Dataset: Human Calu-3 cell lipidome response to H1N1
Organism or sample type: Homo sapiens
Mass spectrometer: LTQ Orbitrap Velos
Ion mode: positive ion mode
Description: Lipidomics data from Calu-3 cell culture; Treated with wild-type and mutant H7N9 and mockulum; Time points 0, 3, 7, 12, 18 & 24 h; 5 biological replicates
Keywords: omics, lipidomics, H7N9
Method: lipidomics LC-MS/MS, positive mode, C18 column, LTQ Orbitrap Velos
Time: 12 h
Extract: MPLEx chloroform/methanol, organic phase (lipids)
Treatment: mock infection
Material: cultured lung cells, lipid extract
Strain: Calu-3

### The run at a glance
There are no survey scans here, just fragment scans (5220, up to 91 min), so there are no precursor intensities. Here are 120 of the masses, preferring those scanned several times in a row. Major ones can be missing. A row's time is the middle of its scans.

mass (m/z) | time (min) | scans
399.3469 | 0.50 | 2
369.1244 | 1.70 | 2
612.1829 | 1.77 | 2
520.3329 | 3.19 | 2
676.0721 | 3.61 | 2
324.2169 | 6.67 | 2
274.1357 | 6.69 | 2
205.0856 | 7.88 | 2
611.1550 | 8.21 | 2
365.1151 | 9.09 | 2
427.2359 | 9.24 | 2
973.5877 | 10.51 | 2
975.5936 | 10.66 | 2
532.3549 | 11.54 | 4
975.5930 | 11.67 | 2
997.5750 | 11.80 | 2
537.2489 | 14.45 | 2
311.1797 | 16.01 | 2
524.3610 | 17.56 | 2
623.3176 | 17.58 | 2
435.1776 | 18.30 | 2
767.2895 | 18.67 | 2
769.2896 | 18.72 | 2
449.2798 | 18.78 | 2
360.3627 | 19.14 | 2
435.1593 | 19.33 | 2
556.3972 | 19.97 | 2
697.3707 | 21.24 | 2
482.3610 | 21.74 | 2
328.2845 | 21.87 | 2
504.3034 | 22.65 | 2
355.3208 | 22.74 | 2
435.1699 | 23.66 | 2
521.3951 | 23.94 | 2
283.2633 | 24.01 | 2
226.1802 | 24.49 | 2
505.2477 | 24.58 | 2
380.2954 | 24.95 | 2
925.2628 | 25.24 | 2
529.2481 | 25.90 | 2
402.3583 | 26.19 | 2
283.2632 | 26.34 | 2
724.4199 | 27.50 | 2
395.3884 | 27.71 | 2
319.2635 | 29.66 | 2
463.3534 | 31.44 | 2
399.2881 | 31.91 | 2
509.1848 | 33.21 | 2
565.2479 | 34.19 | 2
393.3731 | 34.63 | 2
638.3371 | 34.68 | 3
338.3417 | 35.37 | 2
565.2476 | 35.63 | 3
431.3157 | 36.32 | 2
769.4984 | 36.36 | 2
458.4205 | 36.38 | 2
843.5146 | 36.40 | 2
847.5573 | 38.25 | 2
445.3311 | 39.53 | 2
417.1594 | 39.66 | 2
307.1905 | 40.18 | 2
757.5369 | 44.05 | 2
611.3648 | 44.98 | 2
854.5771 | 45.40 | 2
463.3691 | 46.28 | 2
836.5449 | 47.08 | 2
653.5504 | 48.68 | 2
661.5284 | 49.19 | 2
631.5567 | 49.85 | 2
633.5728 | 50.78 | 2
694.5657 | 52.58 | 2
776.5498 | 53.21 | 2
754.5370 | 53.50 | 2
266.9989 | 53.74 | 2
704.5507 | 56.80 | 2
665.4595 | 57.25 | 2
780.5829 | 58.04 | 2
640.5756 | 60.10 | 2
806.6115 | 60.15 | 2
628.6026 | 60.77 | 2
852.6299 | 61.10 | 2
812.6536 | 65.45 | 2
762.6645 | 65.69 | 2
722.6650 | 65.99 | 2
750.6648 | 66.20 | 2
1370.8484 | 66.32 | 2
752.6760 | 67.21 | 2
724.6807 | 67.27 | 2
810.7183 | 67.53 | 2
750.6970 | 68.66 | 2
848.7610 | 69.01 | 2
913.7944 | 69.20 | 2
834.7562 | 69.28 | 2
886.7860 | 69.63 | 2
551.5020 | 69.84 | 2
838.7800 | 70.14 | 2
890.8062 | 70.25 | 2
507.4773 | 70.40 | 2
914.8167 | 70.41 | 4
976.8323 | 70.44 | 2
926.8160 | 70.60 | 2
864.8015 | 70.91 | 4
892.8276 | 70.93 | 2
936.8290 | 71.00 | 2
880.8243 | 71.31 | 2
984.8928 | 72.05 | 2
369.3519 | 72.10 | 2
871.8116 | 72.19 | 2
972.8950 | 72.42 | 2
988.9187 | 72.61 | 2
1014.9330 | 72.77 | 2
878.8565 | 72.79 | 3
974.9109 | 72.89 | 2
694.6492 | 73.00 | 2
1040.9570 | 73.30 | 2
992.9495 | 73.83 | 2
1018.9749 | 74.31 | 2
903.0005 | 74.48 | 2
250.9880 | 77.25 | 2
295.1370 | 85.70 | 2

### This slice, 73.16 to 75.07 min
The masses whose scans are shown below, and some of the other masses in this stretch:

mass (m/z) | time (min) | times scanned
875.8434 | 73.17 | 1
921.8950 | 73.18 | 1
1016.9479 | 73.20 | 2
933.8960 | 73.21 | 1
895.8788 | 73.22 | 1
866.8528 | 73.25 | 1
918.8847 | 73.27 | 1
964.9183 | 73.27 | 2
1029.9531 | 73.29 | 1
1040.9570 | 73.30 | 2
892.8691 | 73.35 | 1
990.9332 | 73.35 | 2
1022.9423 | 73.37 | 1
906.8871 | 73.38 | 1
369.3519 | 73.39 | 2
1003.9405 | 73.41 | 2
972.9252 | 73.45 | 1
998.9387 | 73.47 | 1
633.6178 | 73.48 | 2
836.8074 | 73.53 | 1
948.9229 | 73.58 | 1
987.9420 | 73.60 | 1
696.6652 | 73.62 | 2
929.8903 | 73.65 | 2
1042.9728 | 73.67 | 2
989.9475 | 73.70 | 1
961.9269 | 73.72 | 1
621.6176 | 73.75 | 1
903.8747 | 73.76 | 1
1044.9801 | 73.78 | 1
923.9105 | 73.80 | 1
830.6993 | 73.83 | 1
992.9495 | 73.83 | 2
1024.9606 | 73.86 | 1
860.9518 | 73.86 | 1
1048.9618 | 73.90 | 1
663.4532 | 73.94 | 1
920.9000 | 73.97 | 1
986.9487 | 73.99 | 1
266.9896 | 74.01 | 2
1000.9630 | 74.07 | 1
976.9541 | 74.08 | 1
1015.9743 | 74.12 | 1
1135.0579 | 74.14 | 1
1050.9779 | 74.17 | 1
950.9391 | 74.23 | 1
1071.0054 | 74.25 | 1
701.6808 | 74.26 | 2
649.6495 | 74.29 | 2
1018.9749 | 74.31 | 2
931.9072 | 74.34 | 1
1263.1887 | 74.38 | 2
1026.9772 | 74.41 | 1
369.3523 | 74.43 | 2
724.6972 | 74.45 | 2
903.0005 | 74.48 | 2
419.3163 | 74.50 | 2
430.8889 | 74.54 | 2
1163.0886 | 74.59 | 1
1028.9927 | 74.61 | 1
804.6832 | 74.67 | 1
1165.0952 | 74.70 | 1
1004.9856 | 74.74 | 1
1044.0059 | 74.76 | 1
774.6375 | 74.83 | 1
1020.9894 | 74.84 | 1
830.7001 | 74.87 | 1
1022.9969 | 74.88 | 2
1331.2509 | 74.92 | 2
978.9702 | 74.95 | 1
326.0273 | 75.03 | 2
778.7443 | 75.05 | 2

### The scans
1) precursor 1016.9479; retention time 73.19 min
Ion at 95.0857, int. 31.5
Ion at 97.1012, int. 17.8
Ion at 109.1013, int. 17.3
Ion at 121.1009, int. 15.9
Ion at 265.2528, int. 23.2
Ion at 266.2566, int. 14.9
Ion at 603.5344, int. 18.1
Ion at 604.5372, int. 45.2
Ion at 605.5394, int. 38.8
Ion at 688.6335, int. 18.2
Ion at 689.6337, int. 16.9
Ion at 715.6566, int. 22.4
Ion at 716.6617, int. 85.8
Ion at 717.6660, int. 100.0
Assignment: Tentative composition C65H124NO6+. What was isolated is the M+2 isotope of that ion.

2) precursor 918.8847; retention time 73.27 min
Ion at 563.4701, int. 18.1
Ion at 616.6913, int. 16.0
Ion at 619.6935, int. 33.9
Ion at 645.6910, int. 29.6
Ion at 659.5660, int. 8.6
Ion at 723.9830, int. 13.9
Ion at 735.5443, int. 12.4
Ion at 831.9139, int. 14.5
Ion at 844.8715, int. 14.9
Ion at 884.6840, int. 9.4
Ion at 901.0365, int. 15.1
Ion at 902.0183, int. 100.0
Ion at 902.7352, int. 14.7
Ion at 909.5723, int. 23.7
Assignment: Tentative composition C59H116NO5+. A better scan would help confirm this. Much of the strong signal is not assigned to this ion.

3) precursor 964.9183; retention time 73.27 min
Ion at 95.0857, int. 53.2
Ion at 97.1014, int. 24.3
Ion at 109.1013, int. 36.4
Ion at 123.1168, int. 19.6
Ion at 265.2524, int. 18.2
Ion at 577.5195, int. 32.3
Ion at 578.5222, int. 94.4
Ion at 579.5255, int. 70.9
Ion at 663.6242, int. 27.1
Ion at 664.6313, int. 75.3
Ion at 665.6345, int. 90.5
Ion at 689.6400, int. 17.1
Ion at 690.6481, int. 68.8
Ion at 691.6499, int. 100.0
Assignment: Low-mass fragments fit 123.1168 C9H15+, 109.1013 C8H13+, 97.1014 C7H13+, 95.0857 C7H11+. No formula scored well. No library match.

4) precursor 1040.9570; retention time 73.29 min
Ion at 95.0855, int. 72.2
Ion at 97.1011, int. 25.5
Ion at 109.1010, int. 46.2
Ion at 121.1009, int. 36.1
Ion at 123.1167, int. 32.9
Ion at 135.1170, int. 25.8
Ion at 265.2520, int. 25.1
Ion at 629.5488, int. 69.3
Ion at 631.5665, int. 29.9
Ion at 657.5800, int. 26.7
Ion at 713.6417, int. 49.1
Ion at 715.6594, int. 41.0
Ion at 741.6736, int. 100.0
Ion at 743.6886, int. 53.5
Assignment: Tentative composition C67H126NO6+.
Peak formulas, by exact mass: 743.6886: C49H91O4+; 741.6736: C49H89O4+; 715.6594: C47H87O4+; 713.6417: C47H85O4+; 657.5800: C43H77O4+; 631.5665: C41H75O4+; 629.5488: C41H73O4+; 265.2520: C18H33O+; 135.1170: C10H15+; 123.1167: C9H15+; 121.1009: C9H13+; 109.1010: C8H13+; 97.1011: C7H13+; 95.0855: C7H11+

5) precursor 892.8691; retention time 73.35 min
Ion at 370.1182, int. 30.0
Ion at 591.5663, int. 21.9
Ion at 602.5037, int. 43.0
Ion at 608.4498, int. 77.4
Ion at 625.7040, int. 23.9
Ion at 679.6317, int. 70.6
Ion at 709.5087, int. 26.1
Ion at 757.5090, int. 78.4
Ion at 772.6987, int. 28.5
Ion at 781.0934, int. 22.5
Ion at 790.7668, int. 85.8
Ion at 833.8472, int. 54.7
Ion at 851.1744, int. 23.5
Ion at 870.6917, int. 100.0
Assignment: Tentative composition C57H114NO5+.

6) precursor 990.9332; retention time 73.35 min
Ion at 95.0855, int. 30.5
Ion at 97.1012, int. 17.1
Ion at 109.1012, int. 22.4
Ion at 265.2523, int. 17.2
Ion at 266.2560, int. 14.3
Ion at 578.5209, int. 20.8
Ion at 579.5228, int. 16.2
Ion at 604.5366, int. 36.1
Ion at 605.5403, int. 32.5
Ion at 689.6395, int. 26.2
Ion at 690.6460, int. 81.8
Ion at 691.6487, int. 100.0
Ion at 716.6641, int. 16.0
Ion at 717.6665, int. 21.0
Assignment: Low-mass fragments fit 109.1012 C8H13+, 97.1012 C7H13+, 95.0855 C7H11+. No formula scored well. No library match.

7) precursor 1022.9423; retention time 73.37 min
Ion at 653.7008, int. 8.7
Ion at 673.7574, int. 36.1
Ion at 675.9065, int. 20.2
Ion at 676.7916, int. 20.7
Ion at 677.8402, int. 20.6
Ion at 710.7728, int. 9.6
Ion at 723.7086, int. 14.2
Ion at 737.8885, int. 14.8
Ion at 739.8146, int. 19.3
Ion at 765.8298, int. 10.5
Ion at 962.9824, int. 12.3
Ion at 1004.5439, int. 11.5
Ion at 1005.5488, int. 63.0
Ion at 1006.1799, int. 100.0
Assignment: Tentative composition C67H124NO5+. Another ion of the same compound would help confirm this.

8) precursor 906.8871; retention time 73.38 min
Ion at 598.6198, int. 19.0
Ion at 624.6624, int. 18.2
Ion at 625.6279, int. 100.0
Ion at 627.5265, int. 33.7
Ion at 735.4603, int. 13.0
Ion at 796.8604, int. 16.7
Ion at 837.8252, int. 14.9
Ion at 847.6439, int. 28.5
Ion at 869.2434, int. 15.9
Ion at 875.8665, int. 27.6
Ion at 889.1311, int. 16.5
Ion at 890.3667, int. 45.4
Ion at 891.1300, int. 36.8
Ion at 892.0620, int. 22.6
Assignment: Tentative composition C58H116NO5+. A better scan would help confirm this.

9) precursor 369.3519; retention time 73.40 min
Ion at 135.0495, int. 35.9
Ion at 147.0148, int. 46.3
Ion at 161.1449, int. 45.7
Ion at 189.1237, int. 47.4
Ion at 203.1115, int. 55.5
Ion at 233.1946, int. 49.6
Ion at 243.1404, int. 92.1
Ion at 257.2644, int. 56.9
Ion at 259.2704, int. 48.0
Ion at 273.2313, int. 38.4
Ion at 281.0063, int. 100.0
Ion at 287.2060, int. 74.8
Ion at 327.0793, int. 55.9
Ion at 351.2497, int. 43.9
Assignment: Composition C27H45+; not identified further. A better scan would help confirm this. Much of the strong signal is not assigned to this ion.

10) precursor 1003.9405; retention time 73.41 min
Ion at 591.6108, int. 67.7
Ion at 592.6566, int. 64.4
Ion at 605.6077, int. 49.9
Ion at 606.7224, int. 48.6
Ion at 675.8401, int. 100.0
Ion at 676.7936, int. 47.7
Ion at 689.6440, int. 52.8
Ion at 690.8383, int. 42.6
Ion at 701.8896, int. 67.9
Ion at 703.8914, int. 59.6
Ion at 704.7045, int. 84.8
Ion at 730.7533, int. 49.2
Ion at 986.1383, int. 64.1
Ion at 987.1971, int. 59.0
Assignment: Tentative composition C64H124NO6+. What was isolated is the M+1 isotope of that ion.

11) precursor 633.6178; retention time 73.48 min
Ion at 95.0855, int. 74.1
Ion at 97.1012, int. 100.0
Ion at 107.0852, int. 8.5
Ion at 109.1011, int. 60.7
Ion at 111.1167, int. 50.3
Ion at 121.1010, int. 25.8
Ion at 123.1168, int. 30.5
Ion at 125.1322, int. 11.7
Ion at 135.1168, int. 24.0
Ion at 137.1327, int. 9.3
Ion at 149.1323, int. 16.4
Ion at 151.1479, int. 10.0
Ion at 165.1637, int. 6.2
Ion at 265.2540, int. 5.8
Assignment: Tentative formulas, best first: C42H81O3+ 0.79. The first would be C42H80O3 as [M+H]+. Assuming C42H81O3+: assigned product ions: 165.1637 C12H21+, 151.1479 C11H19+, 149.1323 C11H17+, 137.1327 C10H17+, 135.1168 C10H15+, 125.1322 C9H17+, 123.1168 C9H15+, 121.1010 C9H13+, 111.1167 C8H15+, 109.1011 C8H13+, 107.0852 C8H11+, 97.1012 C7H13+, 95.0855 C7H11+. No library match.

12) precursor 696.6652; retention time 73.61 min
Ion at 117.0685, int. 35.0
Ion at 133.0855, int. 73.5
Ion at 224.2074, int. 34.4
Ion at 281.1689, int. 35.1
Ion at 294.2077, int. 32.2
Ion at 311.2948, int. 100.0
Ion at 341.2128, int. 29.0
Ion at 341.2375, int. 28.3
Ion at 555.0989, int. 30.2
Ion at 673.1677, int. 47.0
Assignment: Tentative composition C47H86NO2+. A better scan would help confirm this.

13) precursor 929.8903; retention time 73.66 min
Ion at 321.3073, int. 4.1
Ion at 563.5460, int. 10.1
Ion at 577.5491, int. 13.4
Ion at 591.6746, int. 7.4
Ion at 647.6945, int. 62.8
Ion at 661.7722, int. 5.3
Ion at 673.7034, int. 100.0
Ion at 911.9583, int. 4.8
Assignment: Tentative composition C61H117O5+. A better scan would help confirm this.

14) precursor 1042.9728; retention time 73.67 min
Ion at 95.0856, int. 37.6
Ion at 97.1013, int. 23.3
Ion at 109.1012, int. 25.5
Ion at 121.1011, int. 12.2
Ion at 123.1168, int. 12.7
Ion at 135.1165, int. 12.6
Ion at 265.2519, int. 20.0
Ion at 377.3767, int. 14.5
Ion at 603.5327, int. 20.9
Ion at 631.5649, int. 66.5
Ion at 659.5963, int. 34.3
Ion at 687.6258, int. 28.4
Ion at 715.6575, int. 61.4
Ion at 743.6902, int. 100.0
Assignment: Tentative composition C67H128NO6+.
Peak formulas, by exact mass: 743.6902: C49H91O4+; 715.6575: C47H87O4+; 687.6258: C45H83O4+; 659.5963: C43H79O4+; 631.5649: C41H75O4+; 603.5327: C39H71O4+; 377.3767: C26H49O+; 265.2519: C18H33O+; 135.1165: C10H15+; 123.1168: C9H15+; 121.1011: C9H13+; 109.1012: C8H13+; 97.1013: C7H13+; 95.0856: C7H11+

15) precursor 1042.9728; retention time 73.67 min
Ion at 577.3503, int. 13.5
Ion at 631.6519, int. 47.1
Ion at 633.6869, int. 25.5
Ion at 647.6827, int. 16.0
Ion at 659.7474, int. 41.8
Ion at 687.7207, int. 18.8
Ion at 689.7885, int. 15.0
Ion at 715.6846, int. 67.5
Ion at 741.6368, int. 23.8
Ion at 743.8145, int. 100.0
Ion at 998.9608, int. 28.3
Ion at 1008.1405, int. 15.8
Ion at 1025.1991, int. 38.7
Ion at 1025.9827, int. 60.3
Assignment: Tentative composition C67H128NO6+.

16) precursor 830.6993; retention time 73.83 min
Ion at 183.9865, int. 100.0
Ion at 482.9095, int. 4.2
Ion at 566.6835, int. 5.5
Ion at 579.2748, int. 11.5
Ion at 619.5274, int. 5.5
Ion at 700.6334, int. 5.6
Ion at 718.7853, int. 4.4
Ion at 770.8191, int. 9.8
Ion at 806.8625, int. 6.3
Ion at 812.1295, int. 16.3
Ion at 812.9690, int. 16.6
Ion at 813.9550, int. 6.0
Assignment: Tentative composition C48H97NO7P+. A better scan would help confirm this.

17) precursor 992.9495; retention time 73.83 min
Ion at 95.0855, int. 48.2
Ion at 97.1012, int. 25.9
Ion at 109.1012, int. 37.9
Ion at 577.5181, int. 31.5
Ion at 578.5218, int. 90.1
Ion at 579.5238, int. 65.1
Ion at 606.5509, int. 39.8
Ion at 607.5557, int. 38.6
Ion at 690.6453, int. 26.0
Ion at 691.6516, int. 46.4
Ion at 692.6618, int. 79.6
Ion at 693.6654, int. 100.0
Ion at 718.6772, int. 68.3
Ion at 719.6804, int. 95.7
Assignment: Low-mass fragments fit 109.1012 C8H13+, 97.1012 C7H13+, 95.0855 C7H11+. No formula scored well. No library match.

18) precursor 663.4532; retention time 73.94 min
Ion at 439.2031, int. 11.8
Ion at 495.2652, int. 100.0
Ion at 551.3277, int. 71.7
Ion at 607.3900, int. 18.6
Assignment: [M+H]+ of C42H63O4P, probably Tris(2,4-di-tert-butylphenyl)phosphate, CC(C)(C)c1ccc(OP(=O)(Oc2ccc(C(C)(C)C)cc2C(C)(C)C)Oc2ccc(C(C)(C)C)cc2C(C)(C)C)c(C(C)(C)C)c1. Class: Organic phosphoric acids and derivatives.
Peak formulas, by exact mass: 607.3900: C38H56O4P+ (C4H8 lost); 551.3277: C34H48O4P+; 495.2652: C30H40O4P+; 439.2031: C26H32O4P+
Chance of each structure for C42H63O4P [M+H]+: Tris(2,4-di-tert-butylphenyl)phosphate, CC(C)(C)c1ccc(OP(=O)(Oc2ccc(C(C)(C)C)cc2C(C)(C)C)Oc2ccc(C(C)(C)C)cc2C(C)(C)C)c(C(C)(C)C)c1 0.80; tris(3,5-ditert-butylphenyl) phosphate, CC(C)(C)c1cc(OP(=O)(Oc2cc(C(C)(C)C)cc(C(C)(C)C)c2)Oc2cc(C(C)(C)C)cc(C(C)(C)C)c2)cc(C(C)(C)C)c1 0.04; none of these 0.16

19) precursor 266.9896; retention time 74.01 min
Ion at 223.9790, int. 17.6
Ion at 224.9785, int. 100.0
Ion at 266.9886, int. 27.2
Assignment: Likely inorganic or metal-containing ion.

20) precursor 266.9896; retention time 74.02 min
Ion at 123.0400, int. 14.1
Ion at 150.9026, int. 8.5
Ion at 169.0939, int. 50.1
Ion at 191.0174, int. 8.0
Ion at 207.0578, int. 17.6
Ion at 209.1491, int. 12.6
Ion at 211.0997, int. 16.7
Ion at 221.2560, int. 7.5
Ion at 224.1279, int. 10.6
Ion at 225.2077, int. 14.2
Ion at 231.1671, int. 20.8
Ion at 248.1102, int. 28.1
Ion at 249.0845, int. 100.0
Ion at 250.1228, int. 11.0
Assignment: Likely inorganic or metal-containing ion. A better scan would help confirm this.

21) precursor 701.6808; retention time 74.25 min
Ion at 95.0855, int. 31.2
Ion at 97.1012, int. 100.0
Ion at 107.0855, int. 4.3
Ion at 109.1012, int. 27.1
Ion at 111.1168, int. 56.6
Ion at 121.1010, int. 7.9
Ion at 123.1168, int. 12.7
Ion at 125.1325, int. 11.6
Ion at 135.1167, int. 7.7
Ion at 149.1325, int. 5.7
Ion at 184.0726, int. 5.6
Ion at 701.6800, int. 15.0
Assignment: Tentative formulas, best first: C47H89O3+ 0.78. The first would be C47H88O3 as [M+H]+. Assuming C47H89O3+: assigned ions: 149.1325 C11H17+, 135.1167 C10H15+, 125.1325 C9H17+, 123.1168 C9H15+, 121.1010 C9H13+, 111.1168 C8H15+, 109.1012 C8H13+, 107.0855 C8H11+, 97.1012 C7H13+, 95.0855 C7H11+. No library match.

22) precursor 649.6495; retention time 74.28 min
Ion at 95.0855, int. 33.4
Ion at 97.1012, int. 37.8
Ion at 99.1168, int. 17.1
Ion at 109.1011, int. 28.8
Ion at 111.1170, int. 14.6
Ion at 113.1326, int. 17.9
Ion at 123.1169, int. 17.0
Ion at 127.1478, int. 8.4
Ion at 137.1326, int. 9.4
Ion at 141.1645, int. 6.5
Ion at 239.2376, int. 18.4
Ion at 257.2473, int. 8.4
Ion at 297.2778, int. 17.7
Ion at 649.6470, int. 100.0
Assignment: Tentative formulas, best first: C43H85O3+ 0.81. The first would be C43H84O3 as [M+H]+. Assuming C43H85O3+: assigned ions: 297.2778 C19H37O2+, 257.2473 C16H33O2+, 239.2376 C16H31O+, 141.1645 C10H21+, 137.1326 C10H17+, 127.1478 C9H19+, 123.1169 C9H15+, 113.1326 C8H17+, 111.1170 C8H15+, 109.1011 C8H13+, 99.1168 C7H15+, 97.1012 C7H13+, 95.0855 C7H11+. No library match.

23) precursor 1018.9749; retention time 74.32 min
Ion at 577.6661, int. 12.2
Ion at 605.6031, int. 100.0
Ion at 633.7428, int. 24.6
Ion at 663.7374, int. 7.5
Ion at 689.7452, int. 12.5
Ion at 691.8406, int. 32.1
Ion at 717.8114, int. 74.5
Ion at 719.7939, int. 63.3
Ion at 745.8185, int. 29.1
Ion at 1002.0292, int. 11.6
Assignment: Tentative composition C65H128NO6+.

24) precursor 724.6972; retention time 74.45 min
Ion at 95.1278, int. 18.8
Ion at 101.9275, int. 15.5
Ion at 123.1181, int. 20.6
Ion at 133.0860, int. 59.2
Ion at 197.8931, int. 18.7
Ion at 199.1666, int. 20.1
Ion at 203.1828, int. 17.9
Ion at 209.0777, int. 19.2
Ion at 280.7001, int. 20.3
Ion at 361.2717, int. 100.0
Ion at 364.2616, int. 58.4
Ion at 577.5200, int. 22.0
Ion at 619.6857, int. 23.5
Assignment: Tentative composition C49H90NO2+. A better scan would help confirm this.

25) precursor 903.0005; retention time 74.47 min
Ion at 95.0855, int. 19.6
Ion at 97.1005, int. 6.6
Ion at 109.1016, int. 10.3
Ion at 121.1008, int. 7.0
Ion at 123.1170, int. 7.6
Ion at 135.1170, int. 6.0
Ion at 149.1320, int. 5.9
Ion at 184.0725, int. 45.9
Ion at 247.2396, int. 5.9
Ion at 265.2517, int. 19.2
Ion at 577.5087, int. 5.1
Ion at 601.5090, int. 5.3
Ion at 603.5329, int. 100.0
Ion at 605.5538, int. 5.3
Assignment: Low-mass fragments fit 149.1320 C11H17+, 135.1170 C10H15+, 123.1170 C9H15+, 121.1008 C9H13+, 109.1016 C8H13+, 97.1005 C7H13+, 95.0855 C7H11+. No formula scored well. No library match.

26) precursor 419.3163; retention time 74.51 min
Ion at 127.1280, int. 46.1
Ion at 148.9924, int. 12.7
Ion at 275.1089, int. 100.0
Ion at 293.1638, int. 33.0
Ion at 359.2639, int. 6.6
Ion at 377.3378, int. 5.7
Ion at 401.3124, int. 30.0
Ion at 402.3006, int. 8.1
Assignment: Composition C26H43O4+; not identified further. A better scan would help confirm this. Much of the strong signal is not assigned to this ion.

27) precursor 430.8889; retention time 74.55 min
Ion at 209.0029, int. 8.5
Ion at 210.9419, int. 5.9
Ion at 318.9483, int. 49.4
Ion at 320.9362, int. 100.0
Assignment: Likely inorganic or metal-containing ion. A better scan would help confirm this.

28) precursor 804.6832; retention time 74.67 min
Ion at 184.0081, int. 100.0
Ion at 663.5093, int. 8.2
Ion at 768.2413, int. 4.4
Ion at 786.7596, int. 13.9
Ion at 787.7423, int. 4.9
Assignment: Tentative composition C46H95NO7P+. A better scan would help confirm this.

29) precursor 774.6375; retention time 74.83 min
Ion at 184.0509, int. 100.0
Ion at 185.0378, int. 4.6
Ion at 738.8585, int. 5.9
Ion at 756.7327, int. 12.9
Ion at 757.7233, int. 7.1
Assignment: Tentative composition C44H89NO7P+.
Peak formulas, by exact mass: 184.0509: C12H8O2+•

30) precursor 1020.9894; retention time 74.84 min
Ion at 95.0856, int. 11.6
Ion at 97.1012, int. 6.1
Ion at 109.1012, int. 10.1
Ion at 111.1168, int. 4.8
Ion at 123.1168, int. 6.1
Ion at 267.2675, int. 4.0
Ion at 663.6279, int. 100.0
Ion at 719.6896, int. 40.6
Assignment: Lipid: TG 62:0 (C65H126O6, [M+NH4]+). Only the total of carbons and double bonds is known.
Peak formulas, by exact mass: 719.6896: C47H91O4+; 663.6279: C43H83O4+; 267.2675: C18H35O+; 123.1168: C9H15+; 111.1168: C8H15+; 109.1012: C8H13+; 97.1012: C7H13+; 95.0856: C7H11+

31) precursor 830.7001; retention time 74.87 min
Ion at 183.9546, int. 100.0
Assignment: Tentative composition C48H97NO7P+.

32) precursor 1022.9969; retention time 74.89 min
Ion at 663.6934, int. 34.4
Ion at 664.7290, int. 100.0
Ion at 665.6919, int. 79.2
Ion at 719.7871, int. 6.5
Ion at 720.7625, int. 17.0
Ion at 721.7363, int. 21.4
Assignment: Composition C65H130NO6+; not identified further. What was isolated is the M+2 isotope of that ion.

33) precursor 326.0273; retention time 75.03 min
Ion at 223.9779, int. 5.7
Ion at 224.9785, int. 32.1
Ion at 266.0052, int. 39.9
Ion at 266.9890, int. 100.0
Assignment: Likely inorganic or metal-containing ion. A better scan would help confirm this.

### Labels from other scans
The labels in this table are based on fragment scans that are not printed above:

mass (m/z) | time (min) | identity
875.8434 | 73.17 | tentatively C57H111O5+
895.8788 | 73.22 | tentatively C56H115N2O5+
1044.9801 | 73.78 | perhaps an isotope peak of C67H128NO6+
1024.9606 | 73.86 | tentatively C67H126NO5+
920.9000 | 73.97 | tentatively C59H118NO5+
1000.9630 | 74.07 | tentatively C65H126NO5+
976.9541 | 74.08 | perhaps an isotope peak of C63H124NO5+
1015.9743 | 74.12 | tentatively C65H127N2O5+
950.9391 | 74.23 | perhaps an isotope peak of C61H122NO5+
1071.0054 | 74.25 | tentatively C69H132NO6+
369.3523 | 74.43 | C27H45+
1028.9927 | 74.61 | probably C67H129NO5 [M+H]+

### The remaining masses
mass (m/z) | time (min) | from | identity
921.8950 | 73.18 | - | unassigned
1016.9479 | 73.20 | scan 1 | perhaps an isotope peak of C65H124NO6+
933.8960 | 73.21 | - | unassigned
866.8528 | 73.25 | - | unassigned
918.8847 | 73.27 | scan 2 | tentatively C59H116NO5+ (the spectrum may be mixed)
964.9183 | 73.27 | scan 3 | unassigned
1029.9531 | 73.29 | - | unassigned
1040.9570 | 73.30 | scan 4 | tentatively C67H126NO6+
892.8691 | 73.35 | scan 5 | tentatively C57H114NO5+
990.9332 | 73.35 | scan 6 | unassigned
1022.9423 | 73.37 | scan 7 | tentatively C67H124NO5+
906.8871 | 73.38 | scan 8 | tentatively C58H116NO5+
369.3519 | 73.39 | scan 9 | probably C27H45+ (the spectrum may be mixed)
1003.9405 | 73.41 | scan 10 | perhaps an isotope peak of C64H124NO6+
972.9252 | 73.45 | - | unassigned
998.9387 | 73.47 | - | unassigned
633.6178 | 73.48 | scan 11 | unassigned
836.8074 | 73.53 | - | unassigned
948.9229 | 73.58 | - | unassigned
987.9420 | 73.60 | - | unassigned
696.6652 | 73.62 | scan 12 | tentatively C47H86NO2+
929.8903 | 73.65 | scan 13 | tentatively C61H117O5+
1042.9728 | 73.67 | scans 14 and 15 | tentatively C67H128NO6+
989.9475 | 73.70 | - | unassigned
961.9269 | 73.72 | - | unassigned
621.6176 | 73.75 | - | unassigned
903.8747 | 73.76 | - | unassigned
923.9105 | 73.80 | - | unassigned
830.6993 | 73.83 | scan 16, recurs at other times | tentatively C48H97NO7P+ (perhaps background, or a peak's tail)
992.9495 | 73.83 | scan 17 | unassigned
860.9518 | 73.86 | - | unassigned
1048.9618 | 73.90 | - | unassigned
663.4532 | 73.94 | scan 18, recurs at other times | likely Tris(2,4-di-tert-butylphenyl)phosphate, C42H63O4P [M+H]+, usually a lab contaminant (perhaps background, or a peak's tail)
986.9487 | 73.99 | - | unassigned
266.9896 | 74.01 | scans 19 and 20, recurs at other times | probably an inorganic or metal-containing ion (perhaps background, or a peak's tail)
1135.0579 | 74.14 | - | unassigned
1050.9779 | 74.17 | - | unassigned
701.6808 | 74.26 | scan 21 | unassigned
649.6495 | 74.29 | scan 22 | unassigned
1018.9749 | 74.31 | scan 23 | tentatively C65H128NO6+
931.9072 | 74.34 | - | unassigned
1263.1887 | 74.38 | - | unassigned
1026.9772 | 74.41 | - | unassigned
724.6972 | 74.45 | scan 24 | tentatively C49H90NO2+
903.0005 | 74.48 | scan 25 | unassigned
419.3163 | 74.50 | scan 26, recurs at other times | probably C26H43O4+ (the spectrum may be mixed) (perhaps background, or a peak's tail)
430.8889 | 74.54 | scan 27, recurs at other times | probably an inorganic or metal-containing ion (perhaps background, or a peak's tail)
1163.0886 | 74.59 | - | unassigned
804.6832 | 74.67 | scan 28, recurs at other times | tentatively C46H95NO7P+ (perhaps background, or a peak's tail)
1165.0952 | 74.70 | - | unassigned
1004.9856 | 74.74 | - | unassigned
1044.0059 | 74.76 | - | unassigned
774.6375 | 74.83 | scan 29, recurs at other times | tentatively C44H89NO7P+ (perhaps background, or a peak's tail)
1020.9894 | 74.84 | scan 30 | TG 62:0, C65H126O6 [M+NH4]+
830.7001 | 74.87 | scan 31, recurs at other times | tentatively C48H97NO7P+ (perhaps background, or a peak's tail)
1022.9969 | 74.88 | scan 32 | perhaps an isotope peak of C65H130NO6+
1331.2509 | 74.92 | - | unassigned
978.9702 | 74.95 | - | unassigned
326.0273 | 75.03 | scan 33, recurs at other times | probably an inorganic or metal-containing ion (perhaps background, or a peak's tail)
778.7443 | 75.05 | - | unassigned